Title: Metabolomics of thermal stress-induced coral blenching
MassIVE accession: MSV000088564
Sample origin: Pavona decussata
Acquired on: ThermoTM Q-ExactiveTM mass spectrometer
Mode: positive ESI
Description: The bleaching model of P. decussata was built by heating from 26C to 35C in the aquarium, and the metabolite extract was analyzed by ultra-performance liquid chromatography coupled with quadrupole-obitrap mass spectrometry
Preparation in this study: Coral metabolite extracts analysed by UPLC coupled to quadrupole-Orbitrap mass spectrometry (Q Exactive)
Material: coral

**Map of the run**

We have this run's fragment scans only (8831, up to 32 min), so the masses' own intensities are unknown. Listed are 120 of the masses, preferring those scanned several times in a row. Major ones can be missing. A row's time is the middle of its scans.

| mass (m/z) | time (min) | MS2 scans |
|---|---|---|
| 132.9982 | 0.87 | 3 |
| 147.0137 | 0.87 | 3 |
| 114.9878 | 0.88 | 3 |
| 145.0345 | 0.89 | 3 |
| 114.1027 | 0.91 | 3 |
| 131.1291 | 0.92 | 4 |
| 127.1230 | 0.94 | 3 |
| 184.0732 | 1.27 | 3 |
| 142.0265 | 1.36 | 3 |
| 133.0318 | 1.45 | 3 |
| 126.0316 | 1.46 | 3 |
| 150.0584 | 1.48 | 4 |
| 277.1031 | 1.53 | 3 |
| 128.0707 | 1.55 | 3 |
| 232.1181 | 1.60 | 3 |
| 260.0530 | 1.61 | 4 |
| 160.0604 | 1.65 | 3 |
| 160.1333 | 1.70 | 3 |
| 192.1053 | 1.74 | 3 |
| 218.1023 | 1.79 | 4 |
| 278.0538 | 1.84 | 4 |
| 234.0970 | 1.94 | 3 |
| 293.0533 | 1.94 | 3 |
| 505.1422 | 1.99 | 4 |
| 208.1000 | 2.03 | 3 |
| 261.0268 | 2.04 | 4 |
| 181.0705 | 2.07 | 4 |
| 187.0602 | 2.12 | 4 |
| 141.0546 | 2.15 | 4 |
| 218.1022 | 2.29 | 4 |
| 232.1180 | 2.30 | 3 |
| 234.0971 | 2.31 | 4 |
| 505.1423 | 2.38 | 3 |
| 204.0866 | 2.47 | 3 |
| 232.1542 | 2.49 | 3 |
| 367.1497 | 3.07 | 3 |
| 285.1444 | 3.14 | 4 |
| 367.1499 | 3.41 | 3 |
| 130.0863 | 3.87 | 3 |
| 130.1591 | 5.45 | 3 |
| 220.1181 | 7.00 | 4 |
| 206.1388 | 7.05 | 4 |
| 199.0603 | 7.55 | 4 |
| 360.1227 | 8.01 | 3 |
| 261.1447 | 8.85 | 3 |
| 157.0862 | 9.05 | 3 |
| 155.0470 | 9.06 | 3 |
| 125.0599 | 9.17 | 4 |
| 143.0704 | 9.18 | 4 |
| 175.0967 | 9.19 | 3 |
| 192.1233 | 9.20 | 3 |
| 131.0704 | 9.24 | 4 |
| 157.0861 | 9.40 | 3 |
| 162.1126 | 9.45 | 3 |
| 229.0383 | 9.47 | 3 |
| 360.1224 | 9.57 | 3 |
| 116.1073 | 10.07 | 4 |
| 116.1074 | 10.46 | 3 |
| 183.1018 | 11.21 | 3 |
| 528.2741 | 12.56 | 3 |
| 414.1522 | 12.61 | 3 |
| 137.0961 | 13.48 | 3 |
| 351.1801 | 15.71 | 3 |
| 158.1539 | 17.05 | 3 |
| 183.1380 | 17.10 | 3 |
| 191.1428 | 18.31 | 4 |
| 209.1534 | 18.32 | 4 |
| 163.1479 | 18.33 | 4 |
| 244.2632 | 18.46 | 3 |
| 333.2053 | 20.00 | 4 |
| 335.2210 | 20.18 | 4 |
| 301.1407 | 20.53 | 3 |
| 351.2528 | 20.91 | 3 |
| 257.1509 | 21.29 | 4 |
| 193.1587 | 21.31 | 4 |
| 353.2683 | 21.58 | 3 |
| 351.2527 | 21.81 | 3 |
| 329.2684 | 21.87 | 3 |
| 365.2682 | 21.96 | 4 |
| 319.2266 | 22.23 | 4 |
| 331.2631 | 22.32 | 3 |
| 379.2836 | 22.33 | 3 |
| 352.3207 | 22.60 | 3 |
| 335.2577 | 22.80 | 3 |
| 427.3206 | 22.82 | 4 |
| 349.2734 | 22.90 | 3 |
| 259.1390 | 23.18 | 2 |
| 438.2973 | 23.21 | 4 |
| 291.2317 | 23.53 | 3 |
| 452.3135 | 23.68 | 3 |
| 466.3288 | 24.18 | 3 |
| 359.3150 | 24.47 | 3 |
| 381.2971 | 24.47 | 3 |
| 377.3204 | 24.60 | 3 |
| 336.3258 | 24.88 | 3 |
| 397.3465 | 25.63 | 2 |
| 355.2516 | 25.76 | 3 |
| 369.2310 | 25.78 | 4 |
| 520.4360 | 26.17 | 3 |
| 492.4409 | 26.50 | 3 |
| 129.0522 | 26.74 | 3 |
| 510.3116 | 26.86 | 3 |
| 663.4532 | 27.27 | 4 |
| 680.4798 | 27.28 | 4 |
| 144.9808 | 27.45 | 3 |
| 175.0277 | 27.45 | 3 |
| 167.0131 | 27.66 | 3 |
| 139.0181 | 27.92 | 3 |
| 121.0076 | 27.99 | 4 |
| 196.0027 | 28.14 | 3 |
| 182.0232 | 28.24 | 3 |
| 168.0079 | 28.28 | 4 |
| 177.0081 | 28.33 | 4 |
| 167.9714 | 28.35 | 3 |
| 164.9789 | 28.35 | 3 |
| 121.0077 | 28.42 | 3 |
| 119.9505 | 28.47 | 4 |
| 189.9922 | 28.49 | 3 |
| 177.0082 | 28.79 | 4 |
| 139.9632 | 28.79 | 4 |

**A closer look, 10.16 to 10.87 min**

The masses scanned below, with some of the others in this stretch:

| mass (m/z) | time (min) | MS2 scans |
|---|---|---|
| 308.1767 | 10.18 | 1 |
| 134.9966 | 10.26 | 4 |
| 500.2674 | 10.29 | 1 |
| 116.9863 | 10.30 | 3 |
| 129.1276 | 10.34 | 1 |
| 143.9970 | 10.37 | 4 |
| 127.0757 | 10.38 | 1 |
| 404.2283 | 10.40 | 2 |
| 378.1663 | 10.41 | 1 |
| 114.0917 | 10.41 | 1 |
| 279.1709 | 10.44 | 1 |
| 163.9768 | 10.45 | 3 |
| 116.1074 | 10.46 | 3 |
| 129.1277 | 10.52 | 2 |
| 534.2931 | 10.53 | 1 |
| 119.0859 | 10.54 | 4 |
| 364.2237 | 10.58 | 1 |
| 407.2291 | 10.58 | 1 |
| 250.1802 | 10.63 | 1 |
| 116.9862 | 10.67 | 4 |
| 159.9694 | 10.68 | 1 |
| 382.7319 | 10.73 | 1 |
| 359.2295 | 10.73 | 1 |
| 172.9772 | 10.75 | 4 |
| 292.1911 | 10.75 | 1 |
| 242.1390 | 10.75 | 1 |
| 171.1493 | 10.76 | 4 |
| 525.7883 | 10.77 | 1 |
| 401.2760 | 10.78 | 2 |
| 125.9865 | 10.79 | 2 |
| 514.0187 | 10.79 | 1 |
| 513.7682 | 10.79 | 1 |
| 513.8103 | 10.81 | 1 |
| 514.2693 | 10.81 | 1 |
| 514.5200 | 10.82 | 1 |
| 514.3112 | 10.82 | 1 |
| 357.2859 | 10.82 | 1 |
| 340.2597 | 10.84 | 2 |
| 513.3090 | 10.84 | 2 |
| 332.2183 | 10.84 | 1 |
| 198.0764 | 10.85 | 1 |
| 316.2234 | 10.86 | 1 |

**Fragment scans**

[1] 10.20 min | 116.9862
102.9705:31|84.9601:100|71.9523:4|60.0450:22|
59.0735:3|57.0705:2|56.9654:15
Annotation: Likely inorganic or metal-containing ion. Confidence 0.80.

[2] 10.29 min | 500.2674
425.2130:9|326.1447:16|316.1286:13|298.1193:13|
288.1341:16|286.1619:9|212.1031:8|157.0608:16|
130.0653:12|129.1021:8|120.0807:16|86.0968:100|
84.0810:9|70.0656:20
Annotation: By mass alone: 157.0608 C6H9N2O3+, 130.0653 C9H8N+, 120.0807 C8H10N+, 86.0968 C5H12N+, 84.0810 C5H10N+, 70.0656 C4H8N+. Formula: undetermined. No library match.

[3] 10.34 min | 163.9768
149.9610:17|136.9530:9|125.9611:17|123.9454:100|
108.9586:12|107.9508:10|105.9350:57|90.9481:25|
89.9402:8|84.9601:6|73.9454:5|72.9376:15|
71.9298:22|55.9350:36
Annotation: Likely inorganic or metal-containing ion. Confidence 0.80.

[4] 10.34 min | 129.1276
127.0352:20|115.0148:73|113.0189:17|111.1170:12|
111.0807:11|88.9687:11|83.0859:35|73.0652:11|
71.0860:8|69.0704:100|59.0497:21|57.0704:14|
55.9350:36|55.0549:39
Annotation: Likely formula C8H16O ([M+H]+, ion C8H17O+). Confidence 0.93.
Ranked candidates for C8H16O [M+H]+: 44% 1-Octen-3-ol, C=CC(O)CCCCC; 56% not listed
Annotated peaks: 111.1170: C8H15+ (H2O lost); 83.0859: C6H11+ (C2H6O lost); 73.0652: C4H9O+ (C4H8 lost); 71.0860: C5H11+ (C3H6O lost); 69.0704: C5H9+ (C3H8O lost); 59.0497: C3H7O+ (C5H10 lost); 57.0704: C4H9+ (C4H8O lost); 55.0549: C4H7+ (C4H10O lost)

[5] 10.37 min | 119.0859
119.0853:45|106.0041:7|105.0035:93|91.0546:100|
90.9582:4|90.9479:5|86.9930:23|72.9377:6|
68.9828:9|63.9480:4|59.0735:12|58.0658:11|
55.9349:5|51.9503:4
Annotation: Neutral losses: C2H4 to 91.0546. By mass alone: 91.0546 C7H7+. Formula: undetermined. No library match.

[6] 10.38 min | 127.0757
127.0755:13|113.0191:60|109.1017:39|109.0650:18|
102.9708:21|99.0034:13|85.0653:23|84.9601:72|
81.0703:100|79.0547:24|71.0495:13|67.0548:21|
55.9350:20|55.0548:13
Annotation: Likely formula C7H10O2 ([M+H]+, ion C7H11O2+).

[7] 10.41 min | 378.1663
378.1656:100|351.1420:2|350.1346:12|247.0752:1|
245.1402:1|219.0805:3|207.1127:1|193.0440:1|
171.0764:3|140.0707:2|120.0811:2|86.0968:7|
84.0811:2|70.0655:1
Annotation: Best ion formula, uncertain: C18H24N3O6+. The call may need more than this one scan. Confidence 0.53.
Annotated peaks: 378.1656: C18H24N3O6+ precursor; 351.1420: C16H21N3O6+•; 350.1346: C16H20N3O6+ (C2H4 lost); 247.0752: C17H11O2+; 219.0805: C16H11O+; 207.1127: C11H15N2O2+; 171.0764: C7H11N2O3+; 140.0707: C7H10NO2+; 120.0811: C8H10N+; 86.0968: C5H12N+; 84.0811: C5H10N+; 70.0655: C4H8N+

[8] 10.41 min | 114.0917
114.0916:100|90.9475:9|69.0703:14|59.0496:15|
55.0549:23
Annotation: Best ion formula, uncertain: C6H12NO+. Confidence 0.86.
Annotated peaks: 114.0916: C6H12NO+ precursor; 69.0703: C5H9+ (CH3NO lost); 59.0496: C3H7O+ (C3H5N lost); 55.0549: C4H7+ (C2H5NO lost)

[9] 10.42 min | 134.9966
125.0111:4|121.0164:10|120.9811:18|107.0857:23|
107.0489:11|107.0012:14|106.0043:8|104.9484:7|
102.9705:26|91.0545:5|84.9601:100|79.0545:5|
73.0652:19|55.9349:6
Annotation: Likely metal adduct ion. Confidence 0.83.

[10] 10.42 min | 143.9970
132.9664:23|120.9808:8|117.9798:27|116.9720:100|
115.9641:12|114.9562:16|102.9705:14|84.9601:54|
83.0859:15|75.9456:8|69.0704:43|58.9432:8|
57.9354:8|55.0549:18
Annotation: Likely inorganic or metal-containing ion. Confidence 0.80.

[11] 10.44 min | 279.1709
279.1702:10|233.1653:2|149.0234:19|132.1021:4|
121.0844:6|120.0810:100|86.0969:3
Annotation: Likely formula C15H22N2O3 ([M+H]+, ion C15H23N2O3+). Confidence 0.92. Class: Carboxylic acids and derivatives.
Ranked candidates for C15H22N2O3 [M+H]+: 12% H-Leu-Phe-OH, CC(C)CC(N)C(=O)NC(Cc1ccccc1)C(=O)O; 6% H-Phe-Leu-OH, CC(C)CC(NC(=O)C(N)Cc1ccccc1)C(=O)O; 5% H-Ile-Phe, CCC(C)C(N)C(=O)NC(Cc1ccccc1)C(=O)O; 3% Phenylalanylisoleucine, CCC(C)C(NC(=O)C(N)Cc1ccccc1)C(=O)O; 74% not listed
Annotated peaks: 279.1702: C15H23N2O3+ precursor; 149.0234: C8H5O3+; 132.1021: C6H14NO2+; 120.0810: C8H10N+

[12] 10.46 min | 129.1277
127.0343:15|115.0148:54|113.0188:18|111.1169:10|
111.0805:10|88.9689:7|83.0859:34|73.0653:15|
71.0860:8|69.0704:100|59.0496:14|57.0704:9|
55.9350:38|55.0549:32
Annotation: Likely formula C8H16O ([M+H]+, ion C8H17O+). Confidence 0.93.
Ranked candidates for C8H16O [M+H]+: 44% 1-Octen-3-ol, C=CC(O)CCCCC; 56% not listed
Annotated peaks: 111.1169: C8H15+ (H2O lost); 83.0859: C6H11+ (C2H6O lost); 73.0653: C4H9O+ (C4H8 lost); 71.0860: C5H11+ (C3H6O lost); 69.0704: C5H9+ (C3H8O lost); 59.0496: C3H7O+ (C5H10 lost); 57.0704: C4H9+ (C4H8O lost); 55.0549: C4H7+ (C4H10O lost)

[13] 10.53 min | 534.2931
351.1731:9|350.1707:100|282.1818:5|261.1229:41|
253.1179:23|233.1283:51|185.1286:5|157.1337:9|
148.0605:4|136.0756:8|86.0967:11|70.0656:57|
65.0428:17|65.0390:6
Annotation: By mass alone: 157.1337 C8H17N2O+, 136.0756 C8H10NO+, 86.0967 C5H12N+, 70.0656 C4H8N+, 65.0390 C5H5+. Formula: undetermined. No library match.

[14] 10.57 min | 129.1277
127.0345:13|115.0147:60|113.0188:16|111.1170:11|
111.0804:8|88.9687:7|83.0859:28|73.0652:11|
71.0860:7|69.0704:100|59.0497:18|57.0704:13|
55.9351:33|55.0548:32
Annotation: Likely formula C8H16O ([M+H]+, ion C8H17O+). Confidence 0.93.
Ranked candidates for C8H16O [M+H]+: 44% 1-Octen-3-ol, C=CC(O)CCCCC; 56% not listed
Annotated peaks: 111.1170: C8H15+ (H2O lost); 83.0859: C6H11+ (C2H6O lost); 73.0652: C4H9O+ (C4H8 lost); 71.0860: C5H11+ (C3H6O lost); 69.0704: C5H9+ (C3H8O lost); 59.0497: C3H7O+ (C5H10 lost); 57.0704: C4H9+ (C4H8O lost); 55.0548: C4H7+ (C4H10O lost)

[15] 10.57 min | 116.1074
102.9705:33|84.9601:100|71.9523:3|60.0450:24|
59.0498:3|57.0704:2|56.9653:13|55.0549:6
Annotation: Best ion formula, uncertain: C6H14NO+. Much of the strong signal is not assigned to this ion.

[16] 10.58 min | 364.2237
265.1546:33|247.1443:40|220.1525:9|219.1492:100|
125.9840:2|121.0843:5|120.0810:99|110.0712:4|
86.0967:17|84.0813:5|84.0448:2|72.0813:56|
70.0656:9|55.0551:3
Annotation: Tentatively Val-Phe-Val, CC(C)C(N)C(=O)NC(Cc1ccccc1)C(=O)NC(C(=O)O)C(C)C or a related isomer (C19H29N3O4, [M+H]+). Confidence 0.52.
Annotated peaks: 265.1546: C14H21N2O3+ (C5H9NO lost); 247.1443: C14H19N2O2+; 219.1492: C13H19N2O+; 120.0810: C8H10N+; 86.0967: C5H12N+; 84.0813: C5H10N+; 72.0813: C4H10N+; 70.0656: C4H8N+

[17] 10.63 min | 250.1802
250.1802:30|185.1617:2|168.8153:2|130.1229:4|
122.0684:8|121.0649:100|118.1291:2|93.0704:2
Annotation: By mass alone: 121.0649 C8H9O+. Ranked ion formulas (unconfirmed): C15H24NO2+, score 0.69. Top candidate: [M+H]+ of C15H23NO2. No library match.

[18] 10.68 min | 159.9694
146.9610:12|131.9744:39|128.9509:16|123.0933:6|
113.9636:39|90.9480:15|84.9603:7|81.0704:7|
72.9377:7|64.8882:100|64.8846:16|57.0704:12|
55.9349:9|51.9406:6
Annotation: Likely inorganic or metal-containing ion. Confidence 0.65.

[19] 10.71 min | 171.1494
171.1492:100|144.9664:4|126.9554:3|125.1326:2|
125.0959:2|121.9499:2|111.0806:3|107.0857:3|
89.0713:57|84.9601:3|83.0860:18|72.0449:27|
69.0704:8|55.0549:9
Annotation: Likely formula C9H18N2O ([M+H]+, ion C9H19N2O+). Confidence 0.91.
Ranked candidates for C9H18N2O [M+H]+: 49% 3-Cyclohexyl-1,1-dimethylurea, CN(C)C(=O)NC1CCCCC1; 51% not listed
Annotated peaks: 171.1492: C9H19N2O+ precursor; 125.0959: C8H13O+ (CH6N2 lost); 111.0806: C7H11O+ (C2H8N2 lost); 107.0857: C8H11+; 89.0713: C3H9N2O+ (C6H10 lost); 83.0860: C6H11+ (C3H8N2O lost); 72.0449: C3H6NO+ (C6H13N lost); 69.0704: C5H9+; 55.0549: C4H7+

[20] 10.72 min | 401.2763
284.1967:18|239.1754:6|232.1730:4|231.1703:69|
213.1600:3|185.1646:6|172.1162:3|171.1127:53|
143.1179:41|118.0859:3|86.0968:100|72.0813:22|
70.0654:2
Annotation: Likely formula C19H36N4O5 ([M+H]+, ion C19H37N4O5+). Confidence 1.00.
Annotated peaks: 284.1967: C14H26N3O3+; 239.1754: C13H23N2O2+; 231.1703: C11H23N2O3+; 185.1646: C10H21N2O+; 171.1127: C8H15N2O2+; 143.1179: C7H15N2O+; 86.0968: C5H12N+; 72.0813: C4H10N+

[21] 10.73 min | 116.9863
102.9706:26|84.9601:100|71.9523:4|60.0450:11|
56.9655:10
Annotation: Likely inorganic or metal-containing ion. Confidence 0.80.

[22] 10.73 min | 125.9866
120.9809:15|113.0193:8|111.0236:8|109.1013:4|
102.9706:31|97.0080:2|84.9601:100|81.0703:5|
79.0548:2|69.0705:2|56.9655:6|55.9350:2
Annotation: Reads as calcium adduct ion (CaC3H4NO2+). Confidence 0.65.

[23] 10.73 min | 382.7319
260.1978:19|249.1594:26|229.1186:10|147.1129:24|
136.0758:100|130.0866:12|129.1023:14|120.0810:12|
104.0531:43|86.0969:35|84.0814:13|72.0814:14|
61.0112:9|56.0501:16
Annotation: By mass alone: 147.1129 C6H15N2O2+, 136.0758 C8H10NO+, 130.0866 C6H12NO2+, 129.1023 C6H13N2O+, 120.0810 C8H10N+, 86.0969 C5H12N+, 84.0814 C5H10N+, 72.0814 C4H10N+, 56.0501 C3H6N+. Formula: undetermined. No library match.

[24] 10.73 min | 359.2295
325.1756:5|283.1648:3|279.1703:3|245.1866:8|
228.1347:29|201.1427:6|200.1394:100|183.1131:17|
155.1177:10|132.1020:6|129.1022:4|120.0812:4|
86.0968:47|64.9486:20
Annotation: Tentatively Asn-Leu-Ile, CCC(C)C(NC(=O)C(CC(C)C)NC(=O)C(N)CC(N)=O)C(=O)O or a related isomer (C16H30N4O5, [M+H]+). Confidence 0.52. Class: Polypeptides.
Annotated peaks: 245.1866: C12H25N2O3+; 228.1347: C10H18N3O3+; 200.1394: C9H18N3O2+; 183.1131: C9H15N2O2+; 155.1177: C8H15N2O+; 132.1020: C6H14NO2+; 129.1022: C6H13N2O+; 86.0968: C5H12N+

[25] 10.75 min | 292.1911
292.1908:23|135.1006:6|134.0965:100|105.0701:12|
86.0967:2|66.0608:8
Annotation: Best ion formula, uncertain: C17H26NO3+. Confidence 0.68.
Annotated peaks: 292.1908: C17H26NO3+ precursor; 134.0965: C9H12N+; 105.0701: C8H9+

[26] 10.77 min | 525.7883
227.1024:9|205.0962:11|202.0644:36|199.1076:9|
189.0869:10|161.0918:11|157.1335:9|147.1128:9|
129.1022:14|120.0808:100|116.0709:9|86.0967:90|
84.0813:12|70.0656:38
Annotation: By mass alone: 161.0918 C6H13N2O3+, 157.1335 C8H17N2O+, 147.1128 C6H15N2O2+, 129.1022 C6H13N2O+, 120.0808 C8H10N+, 116.0709 C5H10NO2+, 86.0967 C5H12N+, 84.0813 C5H10N+, 70.0656 C4H8N+. Formula: undetermined. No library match.

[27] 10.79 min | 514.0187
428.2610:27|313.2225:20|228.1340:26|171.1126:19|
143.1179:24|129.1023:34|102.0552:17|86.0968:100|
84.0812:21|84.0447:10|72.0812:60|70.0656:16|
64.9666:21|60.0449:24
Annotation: By mass alone: 143.1179 C7H15N2O+, 129.1023 C6H13N2O+, 102.0552 C4H8NO2+, 86.0968 C5H12N+, 84.0812 C5H10N+, 84.0447 C4H6NO+, 72.0812 C4H10N+, 70.0656 C4H8N+, 60.0449 C2H6NO+. Formula: undetermined. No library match.

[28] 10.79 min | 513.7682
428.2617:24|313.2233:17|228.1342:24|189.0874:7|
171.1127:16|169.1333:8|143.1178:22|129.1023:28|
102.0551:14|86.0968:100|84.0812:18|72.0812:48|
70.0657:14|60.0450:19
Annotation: By mass alone: 143.1178 C7H15N2O+, 129.1023 C6H13N2O+, 102.0551 C4H8NO2+, 86.0968 C5H12N+, 84.0812 C5H10N+, 72.0812 C4H10N+, 70.0657 C4H8N+, 60.0450 C2H6NO+. Formula: undetermined. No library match.

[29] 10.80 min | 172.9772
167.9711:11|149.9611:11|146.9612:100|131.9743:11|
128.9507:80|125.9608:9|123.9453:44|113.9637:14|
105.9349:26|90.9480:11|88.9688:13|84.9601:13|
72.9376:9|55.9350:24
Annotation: Likely inorganic or metal-containing ion. Confidence 0.80.

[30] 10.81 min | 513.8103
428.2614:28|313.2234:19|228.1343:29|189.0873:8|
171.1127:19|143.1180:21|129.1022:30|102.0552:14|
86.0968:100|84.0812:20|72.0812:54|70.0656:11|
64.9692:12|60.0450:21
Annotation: By mass alone: 143.1180 C7H15N2O+, 129.1022 C6H13N2O+, 102.0552 C4H8NO2+, 86.0968 C5H12N+, 84.0812 C5H10N+, 72.0812 C4H10N+, 70.0656 C4H8N+, 60.0450 C2H6NO+. Formula: undetermined. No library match.

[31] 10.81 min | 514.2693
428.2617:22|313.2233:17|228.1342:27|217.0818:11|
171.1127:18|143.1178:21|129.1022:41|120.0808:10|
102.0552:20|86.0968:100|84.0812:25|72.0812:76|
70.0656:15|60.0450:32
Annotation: By mass alone: 143.1178 C7H15N2O+, 129.1022 C6H13N2O+, 120.0808 C8H10N+, 102.0552 C4H8NO2+, 86.0968 C5H12N+, 84.0812 C5H10N+, 72.0812 C4H10N+, 70.0656 C4H8N+, 60.0450 C2H6NO+. Formula: undetermined. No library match.

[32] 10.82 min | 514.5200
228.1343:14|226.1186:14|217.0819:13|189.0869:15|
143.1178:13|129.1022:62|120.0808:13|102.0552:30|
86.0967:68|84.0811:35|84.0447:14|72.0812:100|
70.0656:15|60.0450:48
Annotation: By mass alone: 143.1178 C7H15N2O+, 129.1022 C6H13N2O+, 120.0808 C8H10N+, 102.0552 C4H8NO2+, 86.0967 C5H12N+, 84.0811 C5H10N+, 84.0447 C4H6NO+, 72.0812 C4H10N+, 70.0656 C4H8N+, 60.0450 C2H6NO+. Formula: undetermined. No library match.

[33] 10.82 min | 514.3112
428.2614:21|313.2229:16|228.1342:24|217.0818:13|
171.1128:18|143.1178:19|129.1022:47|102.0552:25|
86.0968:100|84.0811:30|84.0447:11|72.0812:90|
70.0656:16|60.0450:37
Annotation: By mass alone: 143.1178 C7H15N2O+, 129.1022 C6H13N2O+, 102.0552 C4H8NO2+, 86.0968 C5H12N+, 84.0811 C5H10N+, 84.0447 C4H6NO+, 72.0812 C4H10N+, 70.0656 C4H8N+, 60.0450 C2H6NO+. Ranked ion formulas (unconfirmed): C25H44N3O8+, score 0.12. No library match.

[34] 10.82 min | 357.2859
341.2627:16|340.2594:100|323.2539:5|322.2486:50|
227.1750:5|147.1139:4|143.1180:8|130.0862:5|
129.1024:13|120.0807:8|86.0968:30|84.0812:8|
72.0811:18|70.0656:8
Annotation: The ion is C18H37N4O3+. Confidence 0.96.
Ranked candidates for C18H33N3O3 [M+NH4]+: 10% O=C1CCCCCNC(=O)CCCCCNC(=O)CCCCCN1; 7% 3,6,9-tris(2-methylpropyl)-1,4,7-triazonane-2,5,8-trione, CC(C)CC1NC(=O)C(CC(C)C)NC(=O)C(CC(C)C)NC1=O (in silico); 83% not listed
Annotated peaks: 340.2594: C18H34N3O3+ (NH3 lost); 322.2486: C18H32N3O2+ (H2O + NH3 lost); 227.1750: C12H23N2O2+; 147.1139: C6H15N2O2+; 143.1180: C7H15N2O+; 130.0862: C6H12NO2+; 129.1024: C6H13N2O+; 120.0807: C8H10N+; 86.0968: C5H12N+; 84.0812: C5H10N+; 72.0811: C4H10N+; 70.0656: C4H8N+

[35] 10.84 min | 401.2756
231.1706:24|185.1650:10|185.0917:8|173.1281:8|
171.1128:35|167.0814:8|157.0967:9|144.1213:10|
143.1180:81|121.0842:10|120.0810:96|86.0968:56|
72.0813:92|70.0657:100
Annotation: Likely formula C19H36N4O5 ([M+H]+, ion C19H37N4O5+). Confidence 0.92.
Annotated peaks: 231.1706: C11H23N2O3+; 185.1650: C10H21N2O+; 185.0917: C8H13N2O3+; 173.1281: C8H17N2O2+; 171.1128: C8H15N2O2+; 167.0814: C8H11N2O2+; 157.0967: C7H13N2O2+; 143.1180: C7H15N2O+; 120.0810: C8H10N+; 86.0968: C5H12N+; 72.0813: C4H10N+; 70.0657: C4H8N+

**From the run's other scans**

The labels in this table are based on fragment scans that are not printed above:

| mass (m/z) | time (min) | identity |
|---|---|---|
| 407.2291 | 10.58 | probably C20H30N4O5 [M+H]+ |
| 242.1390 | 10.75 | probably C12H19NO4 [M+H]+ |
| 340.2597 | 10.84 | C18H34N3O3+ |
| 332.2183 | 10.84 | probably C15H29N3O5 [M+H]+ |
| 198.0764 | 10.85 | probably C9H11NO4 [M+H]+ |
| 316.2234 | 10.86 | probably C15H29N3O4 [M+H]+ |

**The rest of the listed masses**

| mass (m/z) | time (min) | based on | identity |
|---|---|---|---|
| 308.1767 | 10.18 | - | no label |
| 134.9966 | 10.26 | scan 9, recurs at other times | probably a metal adduct ion (perhaps background, or a peak's tail) |
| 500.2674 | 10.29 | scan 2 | no label |
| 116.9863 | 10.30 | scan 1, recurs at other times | probably an inorganic or metal-containing ion (perhaps background, or a peak's tail) |
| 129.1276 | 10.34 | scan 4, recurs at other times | probably C8H16O [M+H]+ (perhaps background, or a peak's tail) |
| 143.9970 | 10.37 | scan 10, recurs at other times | probably an inorganic or metal-containing ion (perhaps background, or a peak's tail) |
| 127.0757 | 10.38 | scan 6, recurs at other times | probably C7H10O2 [M+H]+ (perhaps background, or a peak's tail) |
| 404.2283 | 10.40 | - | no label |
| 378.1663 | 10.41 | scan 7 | tentatively C18H24N3O6+ |
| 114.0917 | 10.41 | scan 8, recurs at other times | tentatively C6H12NO+ (perhaps background, or a peak's tail) |
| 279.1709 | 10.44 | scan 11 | probably C15H22N2O3 [M+H]+ |
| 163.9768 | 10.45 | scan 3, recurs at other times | probably an inorganic or metal-containing ion (perhaps background, or a peak's tail) |
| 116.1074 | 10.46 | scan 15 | tentatively C6H14NO+ (the spectrum may be mixed) |
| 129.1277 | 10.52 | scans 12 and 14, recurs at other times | probably C8H16O [M+H]+ (perhaps background, or a peak's tail) |
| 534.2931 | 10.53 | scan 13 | no label |
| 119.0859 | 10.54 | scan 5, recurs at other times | no label (perhaps background, or a peak's tail) |
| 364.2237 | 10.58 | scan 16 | tentatively Val-Phe-Val or an isomer, C19H29N3O4 [M+H]+ |
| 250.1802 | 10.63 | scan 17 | no label |
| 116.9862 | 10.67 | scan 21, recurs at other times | probably an inorganic or metal-containing ion (perhaps background, or a peak's tail) |
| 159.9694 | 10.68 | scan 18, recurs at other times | probably an inorganic or metal-containing ion (perhaps background, or a peak's tail) |
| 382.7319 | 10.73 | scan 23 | no label |
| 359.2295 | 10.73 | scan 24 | tentatively Asn-Leu-Ile or an isomer, C16H30N4O5 [M+H]+ |
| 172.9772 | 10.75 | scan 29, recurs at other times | probably an inorganic or metal-containing ion (perhaps background, or a peak's tail) |
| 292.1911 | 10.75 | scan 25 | tentatively C17H26NO3+ |
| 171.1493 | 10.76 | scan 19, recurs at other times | probably C9H18N2O [M+H]+ (perhaps background, or a peak's tail) |
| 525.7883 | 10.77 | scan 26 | no label |
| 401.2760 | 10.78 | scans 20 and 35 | probably C19H36N4O5 [M+H]+ |
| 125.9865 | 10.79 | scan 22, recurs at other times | probably a calcium adduct ion (perhaps background, or a peak's tail) |
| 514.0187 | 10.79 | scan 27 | no label |
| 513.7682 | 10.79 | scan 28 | no label |
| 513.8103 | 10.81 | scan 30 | no label |
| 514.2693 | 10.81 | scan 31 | no label |
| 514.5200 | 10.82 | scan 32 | no label |
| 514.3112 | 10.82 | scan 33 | no label |
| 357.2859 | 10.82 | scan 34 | C18H37N4O3+ |
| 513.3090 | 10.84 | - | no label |